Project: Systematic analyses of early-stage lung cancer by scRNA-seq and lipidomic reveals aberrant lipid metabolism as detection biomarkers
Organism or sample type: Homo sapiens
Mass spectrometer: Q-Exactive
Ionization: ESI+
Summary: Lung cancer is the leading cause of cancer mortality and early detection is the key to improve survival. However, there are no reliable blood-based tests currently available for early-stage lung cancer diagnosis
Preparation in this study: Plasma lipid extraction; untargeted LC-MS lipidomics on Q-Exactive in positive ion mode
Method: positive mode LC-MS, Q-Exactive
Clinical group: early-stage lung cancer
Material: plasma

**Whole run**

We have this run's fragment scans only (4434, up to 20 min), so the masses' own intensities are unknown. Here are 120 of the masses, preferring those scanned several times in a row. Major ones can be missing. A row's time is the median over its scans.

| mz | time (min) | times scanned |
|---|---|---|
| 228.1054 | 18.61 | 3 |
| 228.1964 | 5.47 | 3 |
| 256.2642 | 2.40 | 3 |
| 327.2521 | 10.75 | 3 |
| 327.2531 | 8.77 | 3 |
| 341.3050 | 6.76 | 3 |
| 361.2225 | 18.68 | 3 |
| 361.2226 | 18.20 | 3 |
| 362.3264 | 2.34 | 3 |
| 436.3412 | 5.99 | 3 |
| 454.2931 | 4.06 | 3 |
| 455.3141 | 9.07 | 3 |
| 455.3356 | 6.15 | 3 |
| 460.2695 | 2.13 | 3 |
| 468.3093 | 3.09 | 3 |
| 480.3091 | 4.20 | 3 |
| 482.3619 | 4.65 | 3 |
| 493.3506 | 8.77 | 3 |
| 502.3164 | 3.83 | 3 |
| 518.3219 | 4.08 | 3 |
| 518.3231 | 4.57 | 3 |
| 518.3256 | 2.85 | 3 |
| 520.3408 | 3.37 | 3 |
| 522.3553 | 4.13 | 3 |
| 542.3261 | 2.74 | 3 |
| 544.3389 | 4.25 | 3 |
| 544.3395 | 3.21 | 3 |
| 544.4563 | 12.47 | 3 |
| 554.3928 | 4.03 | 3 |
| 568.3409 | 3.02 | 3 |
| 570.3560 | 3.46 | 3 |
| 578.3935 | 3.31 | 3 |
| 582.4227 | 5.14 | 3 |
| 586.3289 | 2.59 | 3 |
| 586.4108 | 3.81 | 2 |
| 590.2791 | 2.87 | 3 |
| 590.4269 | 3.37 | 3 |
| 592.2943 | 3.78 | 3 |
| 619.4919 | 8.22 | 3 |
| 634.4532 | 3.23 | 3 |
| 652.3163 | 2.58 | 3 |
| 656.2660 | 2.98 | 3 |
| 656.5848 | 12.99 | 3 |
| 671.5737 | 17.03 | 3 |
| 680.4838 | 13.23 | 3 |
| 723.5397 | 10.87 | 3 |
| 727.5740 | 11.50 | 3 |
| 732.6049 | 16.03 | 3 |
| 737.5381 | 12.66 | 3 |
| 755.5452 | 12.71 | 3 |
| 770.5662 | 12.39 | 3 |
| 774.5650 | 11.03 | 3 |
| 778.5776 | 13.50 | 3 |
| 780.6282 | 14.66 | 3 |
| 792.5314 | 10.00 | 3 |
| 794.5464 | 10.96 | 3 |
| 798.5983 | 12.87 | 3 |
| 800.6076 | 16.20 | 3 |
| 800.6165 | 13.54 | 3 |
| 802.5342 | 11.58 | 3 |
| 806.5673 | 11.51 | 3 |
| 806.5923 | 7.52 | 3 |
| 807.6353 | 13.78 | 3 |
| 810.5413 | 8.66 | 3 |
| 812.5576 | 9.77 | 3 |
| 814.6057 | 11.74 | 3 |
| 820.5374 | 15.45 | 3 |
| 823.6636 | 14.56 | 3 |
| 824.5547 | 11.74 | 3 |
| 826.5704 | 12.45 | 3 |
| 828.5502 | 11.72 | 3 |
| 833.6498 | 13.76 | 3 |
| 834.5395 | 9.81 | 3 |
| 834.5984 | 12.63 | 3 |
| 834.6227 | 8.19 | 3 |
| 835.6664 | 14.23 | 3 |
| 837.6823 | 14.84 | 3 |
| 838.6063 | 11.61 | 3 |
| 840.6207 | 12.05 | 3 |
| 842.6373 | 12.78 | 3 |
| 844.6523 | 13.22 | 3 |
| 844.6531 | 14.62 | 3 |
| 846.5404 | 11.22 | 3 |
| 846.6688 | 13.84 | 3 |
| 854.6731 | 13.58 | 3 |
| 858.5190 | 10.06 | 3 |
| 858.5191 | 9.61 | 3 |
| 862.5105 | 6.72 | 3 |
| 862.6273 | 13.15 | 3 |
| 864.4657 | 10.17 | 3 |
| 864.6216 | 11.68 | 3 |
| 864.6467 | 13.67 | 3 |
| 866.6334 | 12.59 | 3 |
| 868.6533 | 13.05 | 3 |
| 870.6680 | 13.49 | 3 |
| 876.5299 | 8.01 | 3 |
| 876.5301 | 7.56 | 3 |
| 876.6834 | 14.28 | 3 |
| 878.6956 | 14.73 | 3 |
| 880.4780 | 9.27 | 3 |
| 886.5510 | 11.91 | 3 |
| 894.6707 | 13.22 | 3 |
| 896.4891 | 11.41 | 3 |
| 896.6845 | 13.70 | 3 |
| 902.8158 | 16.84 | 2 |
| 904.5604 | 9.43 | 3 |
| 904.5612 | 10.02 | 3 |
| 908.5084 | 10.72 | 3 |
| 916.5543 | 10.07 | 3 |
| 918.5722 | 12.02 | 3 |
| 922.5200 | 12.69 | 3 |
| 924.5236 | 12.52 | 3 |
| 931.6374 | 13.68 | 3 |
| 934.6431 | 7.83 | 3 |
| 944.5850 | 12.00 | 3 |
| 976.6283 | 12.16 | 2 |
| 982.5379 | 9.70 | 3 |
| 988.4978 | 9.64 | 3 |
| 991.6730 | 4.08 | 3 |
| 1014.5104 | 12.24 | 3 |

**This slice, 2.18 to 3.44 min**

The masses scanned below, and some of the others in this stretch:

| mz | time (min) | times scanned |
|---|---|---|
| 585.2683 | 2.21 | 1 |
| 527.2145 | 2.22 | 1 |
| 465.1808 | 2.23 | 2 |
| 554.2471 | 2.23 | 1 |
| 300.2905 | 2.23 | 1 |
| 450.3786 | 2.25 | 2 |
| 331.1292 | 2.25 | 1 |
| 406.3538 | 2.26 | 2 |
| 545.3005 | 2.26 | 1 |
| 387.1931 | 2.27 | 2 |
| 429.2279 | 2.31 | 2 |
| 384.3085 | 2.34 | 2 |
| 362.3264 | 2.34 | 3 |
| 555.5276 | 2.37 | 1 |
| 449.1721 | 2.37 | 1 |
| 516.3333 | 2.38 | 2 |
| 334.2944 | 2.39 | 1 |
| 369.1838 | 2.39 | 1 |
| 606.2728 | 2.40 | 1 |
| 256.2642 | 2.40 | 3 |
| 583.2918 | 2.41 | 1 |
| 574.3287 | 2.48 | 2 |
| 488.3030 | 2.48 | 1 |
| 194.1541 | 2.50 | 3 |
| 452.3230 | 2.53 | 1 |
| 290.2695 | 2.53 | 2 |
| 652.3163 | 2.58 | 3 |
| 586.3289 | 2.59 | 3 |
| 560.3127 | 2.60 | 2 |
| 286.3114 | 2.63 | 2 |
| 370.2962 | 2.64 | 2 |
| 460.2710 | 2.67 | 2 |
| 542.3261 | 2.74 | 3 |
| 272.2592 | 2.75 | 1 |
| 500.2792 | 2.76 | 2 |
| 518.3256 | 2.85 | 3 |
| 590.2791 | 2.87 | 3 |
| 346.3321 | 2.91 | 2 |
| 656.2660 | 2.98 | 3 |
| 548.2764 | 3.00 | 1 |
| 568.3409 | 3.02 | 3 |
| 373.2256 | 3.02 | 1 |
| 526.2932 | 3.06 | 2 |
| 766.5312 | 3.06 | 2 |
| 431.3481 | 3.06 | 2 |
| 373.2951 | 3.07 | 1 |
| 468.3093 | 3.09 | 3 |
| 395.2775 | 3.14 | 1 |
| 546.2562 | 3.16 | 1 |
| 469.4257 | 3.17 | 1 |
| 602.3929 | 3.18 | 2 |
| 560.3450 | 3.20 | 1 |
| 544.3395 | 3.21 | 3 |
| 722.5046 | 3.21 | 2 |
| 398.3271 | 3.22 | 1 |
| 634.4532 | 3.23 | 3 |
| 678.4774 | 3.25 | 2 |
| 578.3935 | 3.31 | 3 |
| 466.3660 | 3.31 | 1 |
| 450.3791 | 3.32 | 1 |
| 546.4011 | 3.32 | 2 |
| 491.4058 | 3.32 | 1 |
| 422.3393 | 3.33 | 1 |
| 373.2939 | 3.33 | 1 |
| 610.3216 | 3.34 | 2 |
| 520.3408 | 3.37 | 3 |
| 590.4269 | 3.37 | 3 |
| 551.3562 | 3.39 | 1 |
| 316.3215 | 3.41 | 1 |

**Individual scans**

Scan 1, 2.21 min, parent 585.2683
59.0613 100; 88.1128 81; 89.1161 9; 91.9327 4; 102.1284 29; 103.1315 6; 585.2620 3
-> By mass alone: 102.1284 C6H16N+, 88.1128 C5H14N+, 59.0613 C2H7N2+. No confident formula. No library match.

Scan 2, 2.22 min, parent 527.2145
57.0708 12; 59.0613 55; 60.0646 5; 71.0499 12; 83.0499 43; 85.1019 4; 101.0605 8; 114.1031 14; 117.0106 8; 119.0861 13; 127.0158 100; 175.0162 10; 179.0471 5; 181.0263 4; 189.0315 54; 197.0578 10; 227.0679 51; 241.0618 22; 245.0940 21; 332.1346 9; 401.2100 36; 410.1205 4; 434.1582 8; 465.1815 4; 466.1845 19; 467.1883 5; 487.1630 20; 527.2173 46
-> Likely formula C22H40O10P2 ([M+H]+, ion C22H41O10P2+).
Ranked candidates for C22H40O10P2 [M+H]+:
- COP(=O)(OC)OCC(CO)(CO)COP(=O)(OC)Oc1ccc(C(C)(C)C)cc1C(C)(C)C (in silico): 0.13
- COP(=O)(OC)OCC(CO)(CO)COP(=O)(OC)Oc1c(C(C)(C)C)cccc1C(C)(C)C (in silico): 0.04
- not listed: 0.83
Annotated peaks:
- 527.2173 C22H41O10P2+ (precursor)
- 465.1815 C20H35O8P2+ (loss of C2H6O2)
- 401.2100 C20H34O6P+
- 245.0940 C11H18O4P+
- 241.0618 C11H14O4P+
- 227.0679 C7H16O6P+
- 197.0578 C6H14O5P+
- 189.0315 C7H10O4P+
- 179.0471 C6H12O4P+
- 175.0162 C6H8O4P+
- 127.0158 C2H8O4P+
- 119.0861 C9H11+
- 101.0605 C5H9O2+
- 83.0499 C5H7O+
- 71.0499 C4H7O+
- 57.0708 C4H9+

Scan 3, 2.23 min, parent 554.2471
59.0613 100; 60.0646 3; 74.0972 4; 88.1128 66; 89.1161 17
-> By mass alone: 88.1128 C5H14N+, 59.0613 C2H7N2+. No confident formula. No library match.

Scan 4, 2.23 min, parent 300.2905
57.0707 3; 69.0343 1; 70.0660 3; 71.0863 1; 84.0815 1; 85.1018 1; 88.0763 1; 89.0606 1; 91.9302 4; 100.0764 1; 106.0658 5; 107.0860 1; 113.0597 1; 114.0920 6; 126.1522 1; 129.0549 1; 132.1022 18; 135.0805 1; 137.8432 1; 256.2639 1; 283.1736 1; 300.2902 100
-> Ion formula C18H38NO2+; adduct and structure open. May be an in-source fragment.
Annotated peaks:
- 300.2902 C18H38NO2+ (precursor)
- 256.2639 C16H34NO+ (loss of C2H4O)
- 132.1022 C6H14NO2+
- 114.0920 C6H12NO+
- 100.0764 C5H10NO+
- 88.0763 C4H10NO+
- 84.0815 C5H10N+
- 71.0863 C5H11+
- 70.0660 C4H8N+
- 69.0343 C4H5O+
- 57.0707 C4H9+

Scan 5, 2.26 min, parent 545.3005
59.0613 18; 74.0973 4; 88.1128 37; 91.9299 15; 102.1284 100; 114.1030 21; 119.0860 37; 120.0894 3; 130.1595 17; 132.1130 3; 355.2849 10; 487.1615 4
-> By mass alone: 130.1595 C8H20N+, 119.0860 C9H11+, 102.1284 C6H16N+, 88.1128 C5H14N+, 59.0613 C2H7N2+. No confident formula. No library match.

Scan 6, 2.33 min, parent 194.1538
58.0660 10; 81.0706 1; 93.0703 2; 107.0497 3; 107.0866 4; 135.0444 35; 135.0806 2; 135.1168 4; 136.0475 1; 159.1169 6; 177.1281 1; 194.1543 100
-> Likely formula C12H19NO ([M+H]+, ion C12H20NO+).

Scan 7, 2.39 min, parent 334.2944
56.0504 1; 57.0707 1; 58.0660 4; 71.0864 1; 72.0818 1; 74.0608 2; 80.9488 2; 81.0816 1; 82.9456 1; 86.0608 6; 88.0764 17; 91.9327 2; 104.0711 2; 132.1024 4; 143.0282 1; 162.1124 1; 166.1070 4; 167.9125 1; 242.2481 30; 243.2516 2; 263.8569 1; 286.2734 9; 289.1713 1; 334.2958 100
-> Likely formula C18H39NO4 ([M+H]+, ion C18H40NO4+).
Ranked candidates for C18H39NO4 [M+H]+:
- CCCCCCCCCCCC[N+]([O-])(CCO)CCOCCO (in silico): 0.12
- 3-[2,3-dihydroxypropyl(dodecyl)amino]propane-1,2-diol, CCCCCCCCCCCCN(CC(O)CO)CC(O)CO: 0.11
- not listed: 0.77
Annotated peaks:
- 334.2958 C18H40NO4+ (precursor)
- 286.2734 C17H36NO2+ (loss of CH4O2)
- 242.2481 C15H32NO+ (loss of C3H8O3)
- 166.1070 C6H16NO4+
- 162.1124 C7H16NO3+
- 132.1024 C6H14NO2+
- 104.0711 C4H10NO2+
- 88.0764 C4H10NO+
- 86.0608 C4H8NO+
- 74.0608 C3H8NO+
- 58.0660 C3H8N+

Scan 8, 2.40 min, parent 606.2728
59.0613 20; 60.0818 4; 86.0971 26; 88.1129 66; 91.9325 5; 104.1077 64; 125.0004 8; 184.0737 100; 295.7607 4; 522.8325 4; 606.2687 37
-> By mass alone: 104.1077 C5H14NO+, 88.1129 C5H14N+, 86.0971 C5H12N+, 59.0613 C2H7N2+. No confident formula. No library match.

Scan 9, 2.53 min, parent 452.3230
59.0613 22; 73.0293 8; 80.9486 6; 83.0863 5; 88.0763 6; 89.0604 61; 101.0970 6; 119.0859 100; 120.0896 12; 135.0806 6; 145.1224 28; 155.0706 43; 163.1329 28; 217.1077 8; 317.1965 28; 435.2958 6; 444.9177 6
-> Tentatively Bis[2-(2-butoxyethoxy)ethyl] hexandioate, CCCCOCCOCCOC(=O)CCCCC(=O)OCCOCCOCCCC (C22H42O8, [M+NH4]+).
Ranked candidates for C22H42O8 [M+NH4]+:
- Bis[2-(2-butoxyethoxy)ethyl] hexandioate, CCCCOCCOCCOC(=O)CCCCC(=O)OCCOCCOCCCC: 0.61
- bis[2-(2-butoxyethoxy)ethyl] 2-methylpentanedioate, CCCCOCCOCCOC(=O)CCC(C)C(=O)OCCOCCOCCCC: 0.04
- bis[2-[2-(2-methylpropoxy)ethoxy]ethyl] hexanedioate, CC(C)COCCOCCOC(=O)CCCCC(=O)OCCOCCOCC(C)C: 0.04
- bis[2-(2-butoxyethoxy)ethyl] 2-propylpropanedioate, CCCCOCCOCCOC(=O)C(CCC)C(=O)OCCOCCOCCCC: 0.03
- bis[2-(2-butoxyethoxy)ethyl] 3-methylpentanedioate, CCCCOCCOCCOC(=O)CC(C)CC(=O)OCCOCCOCCCC: 0.03
- not listed: 0.25
Annotated peaks:
- 435.2958 C22H43O8+ (loss of NH3)
- 217.1077 C10H17O5+
- 163.1329 C8H19O3+
- 155.0706 C8H11O3+
- 145.1224 C8H17O2+
- 135.0806 C9H11O+
- 119.0859 C9H11+
- 101.0970 C6H13O+
- 89.0604 C4H9O2+
- 83.0863 C6H11+
- 73.0293 C3H5O2+

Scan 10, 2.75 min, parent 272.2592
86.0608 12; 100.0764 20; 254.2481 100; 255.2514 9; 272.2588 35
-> Likely formula C16H33NO2 ([M+H]+, ion C16H34NO2+).
Ranked candidates for C16H33NO2 [M+H]+:
- CCCCCCCCCCCCN1CCOC(O)C1 (in silico): 0.11
- not listed: 0.89
Annotated peaks:
- 272.2588 C16H34NO2+ (precursor)
- 254.2481 C16H32NO+ (loss of H2O)
- 100.0764 C5H10NO+
- 86.0608 C4H8NO+

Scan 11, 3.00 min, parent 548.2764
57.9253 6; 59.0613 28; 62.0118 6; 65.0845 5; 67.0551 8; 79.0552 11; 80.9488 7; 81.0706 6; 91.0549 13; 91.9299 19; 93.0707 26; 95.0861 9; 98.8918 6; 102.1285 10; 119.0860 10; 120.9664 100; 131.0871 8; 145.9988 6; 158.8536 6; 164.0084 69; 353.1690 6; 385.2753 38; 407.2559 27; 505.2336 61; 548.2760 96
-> Ion formula C27H44NNaO7P+; adduct and structure open. Class: Glycerophospholipids.
Annotated peaks:
- 548.2760 C27H44NNaO7P+ (precursor)
- 505.2336 C25H39NaO7P+ (loss of C2H5N)
- 164.0084 C2H8NNaO4P+
- 145.9988 C2H6NNaO3P+
- 131.0871 C10H11+
- 119.0860 C9H11+
- 102.1285 C6H16N+
- 95.0861 C7H11+
- 93.0707 C7H9+
- 91.0549 C7H7+
- 81.0706 C6H9+
- 79.0552 C6H7+
- 67.0551 C5H7+

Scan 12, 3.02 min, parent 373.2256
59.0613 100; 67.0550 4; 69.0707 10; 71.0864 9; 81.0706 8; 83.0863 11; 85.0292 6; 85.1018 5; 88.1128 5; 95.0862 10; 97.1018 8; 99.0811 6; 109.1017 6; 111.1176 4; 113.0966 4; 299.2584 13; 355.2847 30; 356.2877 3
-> Tentative composition C19H33O7+. The call may need more than this one scan. Some main peaks are unassigned, so the spectrum may be mixed.

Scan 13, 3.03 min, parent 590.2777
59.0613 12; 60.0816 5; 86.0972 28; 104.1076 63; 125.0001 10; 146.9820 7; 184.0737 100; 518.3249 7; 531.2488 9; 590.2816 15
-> By mass alone: 104.1076 C5H14NO+, 86.0972 C5H12N+, 60.0816 C3H10N+, 59.0613 C2H7N2+. No confident formula. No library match.

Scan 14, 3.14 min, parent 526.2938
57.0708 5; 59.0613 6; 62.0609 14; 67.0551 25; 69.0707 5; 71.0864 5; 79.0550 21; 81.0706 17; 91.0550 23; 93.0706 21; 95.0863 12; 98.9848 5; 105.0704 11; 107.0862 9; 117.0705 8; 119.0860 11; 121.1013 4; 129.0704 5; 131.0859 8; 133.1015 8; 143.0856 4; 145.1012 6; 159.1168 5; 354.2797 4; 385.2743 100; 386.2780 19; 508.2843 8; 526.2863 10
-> Lipid: LPE 22:6 (C27H44NO7P, [M+H]+).
Annotated peaks:
- 508.2843 C27H43NO6P+ (loss of H2O)
- 159.1168 C12H15+
- 145.1012 C11H13+
- 143.0856 C11H11+
- 133.1015 C10H13+
- 131.0859 C10H11+
- 129.0704 C10H9+
- 119.0860 C9H11+
- 117.0705 C9H9+
- 107.0862 C8H11+
- 105.0704 C8H9+
- 98.9848 H4O4P+
- 95.0863 C7H11+
- 93.0706 C7H9+
- 91.0550 C7H7+
- 81.0706 C6H9+
- 79.0550 C6H7+
- 71.0864 C5H11+
- 69.0707 C5H9+
- 67.0551 C5H7+
- 62.0609 C2H8NO+
- 57.0708 C4H9+

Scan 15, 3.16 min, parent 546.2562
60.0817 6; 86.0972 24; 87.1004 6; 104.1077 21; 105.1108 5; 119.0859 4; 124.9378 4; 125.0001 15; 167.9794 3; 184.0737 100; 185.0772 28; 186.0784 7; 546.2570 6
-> By mass alone: 104.1077 C5H14NO+, 86.0972 C5H12N+, 60.0817 C3H10N+. No confident formula. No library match.

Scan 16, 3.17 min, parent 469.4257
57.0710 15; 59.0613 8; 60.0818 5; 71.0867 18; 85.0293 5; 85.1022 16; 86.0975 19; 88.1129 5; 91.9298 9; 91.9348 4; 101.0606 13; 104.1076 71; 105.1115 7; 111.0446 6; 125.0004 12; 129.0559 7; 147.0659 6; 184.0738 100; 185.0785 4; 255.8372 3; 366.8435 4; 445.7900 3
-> By mass alone: 104.1076 C5H14NO+, 86.0975 C5H12N+, 85.1022 C6H13+, 71.0867 C5H11+, 60.0818 C3H10N+, 59.0613 C2H7N2+, 57.0710 C4H9+. No confident formula. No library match.

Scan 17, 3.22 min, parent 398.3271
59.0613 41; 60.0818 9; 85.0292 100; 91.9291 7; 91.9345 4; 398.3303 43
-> Ion formula C23H44NO4+; adduct and structure open. Class: Fatty Acyls.
Annotated peaks:
- 398.3303 C23H44NO4+ (precursor)
- 85.0292 C4H5O2+
- 60.0818 C3H10N+

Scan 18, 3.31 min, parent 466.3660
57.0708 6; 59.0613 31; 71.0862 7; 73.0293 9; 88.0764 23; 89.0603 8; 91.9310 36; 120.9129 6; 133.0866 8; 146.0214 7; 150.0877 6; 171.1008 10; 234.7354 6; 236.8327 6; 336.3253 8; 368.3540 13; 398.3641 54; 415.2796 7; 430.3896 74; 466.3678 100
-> Precursor loses HCl to 430.3896. By mass alone: 89.0603 C4H9O2+, 88.0764 C4H10NO+, 73.0293 C3H5O2+, 71.0862 C5H11+, 59.0613 C2H7N2+, 57.0708 C4H9+. No confident formula. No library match.

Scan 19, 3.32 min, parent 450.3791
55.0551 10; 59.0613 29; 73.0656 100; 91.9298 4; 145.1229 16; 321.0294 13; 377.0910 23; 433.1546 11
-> By mass alone: 59.0613 C2H7N2+, 55.0551 C4H7+. Tentative formulas, best first: C24H52NO6+ 0.27. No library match.

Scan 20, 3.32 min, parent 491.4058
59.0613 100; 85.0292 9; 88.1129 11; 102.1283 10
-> Tentative composition C26H55N2O6+. Another ion of the same compound would help confirm this.
Annotated peaks:
- 102.1283 C6H16N+
- 88.1129 C5H14N+
- 85.0292 C4H5O2+
- 59.0613 C2H7N2+

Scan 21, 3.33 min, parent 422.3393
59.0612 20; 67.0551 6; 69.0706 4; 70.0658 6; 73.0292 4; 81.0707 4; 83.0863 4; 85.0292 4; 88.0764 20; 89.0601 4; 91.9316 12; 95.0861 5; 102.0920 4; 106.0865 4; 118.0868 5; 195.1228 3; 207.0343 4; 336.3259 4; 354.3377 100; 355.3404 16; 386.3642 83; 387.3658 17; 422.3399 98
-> Precursor loses HCl to 386.3642. By mass alone: 118.0868 C5H12NO2+, 88.0764 C4H10NO+, 70.0658 C4H8N+, 67.0551 C5H7+, 59.0612 C2H7N2+. No confident formula. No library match.

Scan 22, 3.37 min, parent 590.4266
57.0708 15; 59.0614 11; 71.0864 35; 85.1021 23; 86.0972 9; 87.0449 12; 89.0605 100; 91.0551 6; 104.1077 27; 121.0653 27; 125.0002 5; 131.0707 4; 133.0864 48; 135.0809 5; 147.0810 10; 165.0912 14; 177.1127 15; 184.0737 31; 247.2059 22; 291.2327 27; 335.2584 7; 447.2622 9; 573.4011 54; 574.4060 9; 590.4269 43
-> Formula only (level 4): ion C31H60NO9+; adduct uncertain.
Annotated peaks:
- 590.4269 C31H60NO9+ (precursor)
- 573.4011 C31H57O9+ (loss of NH3)
- 447.2622 C22H39O9+
- 291.2327 C19H31O2+
- 247.2059 C17H27O+
- 165.0912 C10H13O2+
- 147.0810 C10H11O+
- 135.0809 C9H11O+
- 131.0707 C6H11O3+
- 121.0653 C8H9O+
- 91.0551 C7H7+
- 87.0449 C4H7O2+
- 85.1021 C6H13+
- 71.0864 C5H11+
- 57.0708 C4H9+

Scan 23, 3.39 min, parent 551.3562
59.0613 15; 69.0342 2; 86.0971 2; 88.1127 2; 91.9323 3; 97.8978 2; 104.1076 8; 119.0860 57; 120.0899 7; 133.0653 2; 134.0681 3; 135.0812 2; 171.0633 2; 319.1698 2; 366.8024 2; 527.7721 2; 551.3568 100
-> Tentatively CCCCCCCCCc1ccc(OCCOCCOCCOCCOCCOCCOCCO)cc1 (C29H52O8, [M+Na]+). Another ion of the same compound would help confirm this.
Annotated peaks:
- 551.3568 C29H52NaO8+ (precursor)
- 135.0812 C9H11O+
- 119.0860 C9H11+

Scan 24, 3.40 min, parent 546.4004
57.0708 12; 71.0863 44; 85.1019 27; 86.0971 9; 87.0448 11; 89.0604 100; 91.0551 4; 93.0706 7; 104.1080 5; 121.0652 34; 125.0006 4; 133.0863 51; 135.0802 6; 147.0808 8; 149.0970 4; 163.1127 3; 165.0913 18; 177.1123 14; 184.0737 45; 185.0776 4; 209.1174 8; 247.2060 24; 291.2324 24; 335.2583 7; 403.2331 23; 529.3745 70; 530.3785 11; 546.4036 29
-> Elutes with scan 23, and the two masses fit one molecule, C29H52O8, as [M+Na]+ there and [M+NH4]+ here. The ion is then C29H56NO8+.
Annotated peaks:
- 546.4036 C29H56NO8+ (precursor)
- 529.3745 C29H53O8+ (loss of NH3)
- 403.2331 C20H35O8+
- 291.2324 C19H31O2+
- 247.2060 C17H27O+
- 209.1174 C12H17O3+
- 165.0913 C10H13O2+
- 149.0970 C10H13O+
- 147.0808 C10H11O+
- 135.0802 C9H11O+
- 121.0652 C8H9O+
- 93.0706 C7H9+
- 91.0551 C7H7+
- 87.0448 C4H7O2+
- 85.1019 C6H13+
- 71.0863 C5H11+
- 57.0708 C4H9+

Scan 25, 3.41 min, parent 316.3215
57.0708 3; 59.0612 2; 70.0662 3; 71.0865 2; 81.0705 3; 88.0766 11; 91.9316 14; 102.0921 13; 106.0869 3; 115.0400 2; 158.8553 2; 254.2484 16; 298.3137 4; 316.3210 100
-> Ion formula C19H42NO2+; adduct and structure open.
Annotated peaks:
- 316.3210 C19H42NO2+ (precursor)
- 298.3137 C19H40NO+ (loss of H2O)
- 254.2484 C16H32NO+
- 81.0705 C6H9+
- 71.0865 C5H11+
- 57.0708 C4H9+

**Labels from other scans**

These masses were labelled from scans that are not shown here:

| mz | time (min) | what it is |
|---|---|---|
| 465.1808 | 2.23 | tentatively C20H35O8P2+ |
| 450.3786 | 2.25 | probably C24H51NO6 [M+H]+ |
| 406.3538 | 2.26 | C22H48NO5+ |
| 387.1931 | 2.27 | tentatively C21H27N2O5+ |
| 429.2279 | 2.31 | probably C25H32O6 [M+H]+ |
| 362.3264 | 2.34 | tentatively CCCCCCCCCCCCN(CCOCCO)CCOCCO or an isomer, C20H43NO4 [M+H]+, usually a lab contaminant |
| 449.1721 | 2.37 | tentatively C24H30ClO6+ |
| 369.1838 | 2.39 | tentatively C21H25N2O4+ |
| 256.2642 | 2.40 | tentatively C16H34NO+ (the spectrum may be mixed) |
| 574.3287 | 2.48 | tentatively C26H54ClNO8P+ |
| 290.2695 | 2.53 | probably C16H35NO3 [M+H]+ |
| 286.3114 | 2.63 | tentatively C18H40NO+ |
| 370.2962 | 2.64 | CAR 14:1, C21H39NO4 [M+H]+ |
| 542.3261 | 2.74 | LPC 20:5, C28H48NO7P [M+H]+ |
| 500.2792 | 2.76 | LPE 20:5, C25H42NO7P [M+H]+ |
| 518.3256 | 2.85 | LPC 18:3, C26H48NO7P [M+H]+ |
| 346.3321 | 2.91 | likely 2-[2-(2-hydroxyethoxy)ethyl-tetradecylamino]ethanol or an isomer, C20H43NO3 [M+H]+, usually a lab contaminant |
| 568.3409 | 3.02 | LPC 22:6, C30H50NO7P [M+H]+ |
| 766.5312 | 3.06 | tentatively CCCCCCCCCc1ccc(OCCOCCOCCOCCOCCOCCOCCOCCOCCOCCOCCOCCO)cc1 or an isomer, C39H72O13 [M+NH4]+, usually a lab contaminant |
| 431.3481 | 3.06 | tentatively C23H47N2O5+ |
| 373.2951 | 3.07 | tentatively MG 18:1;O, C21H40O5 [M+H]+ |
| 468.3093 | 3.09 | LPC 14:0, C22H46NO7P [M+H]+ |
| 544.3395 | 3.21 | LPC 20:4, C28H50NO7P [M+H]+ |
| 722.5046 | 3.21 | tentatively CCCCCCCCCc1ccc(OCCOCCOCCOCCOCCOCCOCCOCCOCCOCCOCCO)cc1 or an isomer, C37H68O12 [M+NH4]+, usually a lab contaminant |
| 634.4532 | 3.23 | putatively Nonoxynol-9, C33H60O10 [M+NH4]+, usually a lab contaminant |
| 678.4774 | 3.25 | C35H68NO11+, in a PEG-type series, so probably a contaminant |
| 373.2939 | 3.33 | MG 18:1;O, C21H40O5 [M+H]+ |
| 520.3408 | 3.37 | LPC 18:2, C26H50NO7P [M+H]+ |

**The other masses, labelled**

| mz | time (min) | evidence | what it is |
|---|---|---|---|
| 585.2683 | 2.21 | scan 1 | not assigned |
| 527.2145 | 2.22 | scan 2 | probably C22H40O10P2 [M+H]+ |
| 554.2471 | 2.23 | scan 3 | not assigned |
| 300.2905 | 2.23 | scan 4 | C18H38NO2+ |
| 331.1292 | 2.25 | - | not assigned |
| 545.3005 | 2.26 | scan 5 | not assigned |
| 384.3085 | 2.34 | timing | probably [M+Na]+ of the molecule that gives 362.3264 (tentatively CCCCCCCCCCCCN(CCOCCO)CCOCCO or an isomer), usually a lab contaminant |
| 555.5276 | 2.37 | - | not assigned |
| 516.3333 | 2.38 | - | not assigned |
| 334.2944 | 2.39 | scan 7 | probably C18H39NO4 [M+H]+ |
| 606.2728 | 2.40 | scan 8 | not assigned |
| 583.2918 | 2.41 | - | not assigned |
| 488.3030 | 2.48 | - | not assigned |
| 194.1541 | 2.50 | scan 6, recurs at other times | probably C12H19NO [M+H]+ (perhaps background, or a peak's tail) |
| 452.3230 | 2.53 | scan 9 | tentatively Bis[2-(2-butoxyethoxy)ethyl] hexandioate, C22H42O8 [M+NH4]+, usually a lab contaminant |
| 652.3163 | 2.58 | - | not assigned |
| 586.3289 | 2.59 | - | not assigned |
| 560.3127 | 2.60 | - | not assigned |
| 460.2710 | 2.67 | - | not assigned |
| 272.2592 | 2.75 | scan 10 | probably C16H33NO2 [M+H]+ |
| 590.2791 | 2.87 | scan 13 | not assigned |
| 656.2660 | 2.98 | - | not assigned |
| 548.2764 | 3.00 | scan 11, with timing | probably [M+Na]+ of the molecule that gives 526.2932 (LPE 22:6) |
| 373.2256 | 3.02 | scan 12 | tentatively C19H33O7+ (the spectrum may be mixed) |
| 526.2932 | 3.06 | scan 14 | LPE 22:6, C27H44NO7P [M+H]+ |
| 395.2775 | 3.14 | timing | probably [M+Na]+ of the molecule that gives 373.2951 (tentatively MG 18:1;O) |
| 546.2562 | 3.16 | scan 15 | not assigned |
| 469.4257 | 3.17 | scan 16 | not assigned |
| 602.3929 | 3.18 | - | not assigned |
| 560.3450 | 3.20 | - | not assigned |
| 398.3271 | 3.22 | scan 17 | C23H44NO4+ |
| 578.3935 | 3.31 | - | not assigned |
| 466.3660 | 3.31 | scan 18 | not assigned |
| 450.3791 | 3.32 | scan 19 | not assigned |
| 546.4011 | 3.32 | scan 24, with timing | probably [M+NH4]+ of the molecule that gives 551.3562 (tentatively CCCCCCCCCc1ccc(OCCOCCOCCOCCOCCOCCOCCO)cc1), usually a lab contaminant |
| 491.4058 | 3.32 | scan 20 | tentatively C26H55N2O6+ |
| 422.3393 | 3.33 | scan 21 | not assigned |
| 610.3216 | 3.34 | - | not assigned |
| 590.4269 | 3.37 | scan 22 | C31H60NO9+, in a PEG-type series, so probably a contaminant |
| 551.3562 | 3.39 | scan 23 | tentatively CCCCCCCCCc1ccc(OCCOCCOCCOCCOCCOCCOCCO)cc1, C29H52O8 [M+Na]+, usually a lab contaminant |
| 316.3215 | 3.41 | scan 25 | C19H42NO2+ |

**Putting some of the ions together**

- At 2.34 min, 2 masses probably come from one molecule, tentatively CCCCCCCCCCCCN(CCOCCO)CCOCCO or an isomer (C20H43NO4), usually a lab contaminant: 362.3264 [M+H]+ and 384.3085 [M+Na]+.
- At 3.06 min, 2 masses probably come from one molecule, LPE 22:6 (C27H44NO7P): 526.2932 [M+H]+ and 548.2764 [M+Na]+.
- At 3.07 min, 2 masses probably come from one molecule, tentatively MG 18:1;O (C21H40O5): 373.2951 [M+H]+ and 395.2775 [M+Na]+.
- At 3.39 min, 2 masses probably come from one molecule, tentatively CCCCCCCCCc1ccc(OCCOCCOCCOCCOCCOCCOCCO)cc1 (C29H52O8), usually a lab contaminant: 551.3562 [M+Na]+ and 546.4011 [M+NH4]+.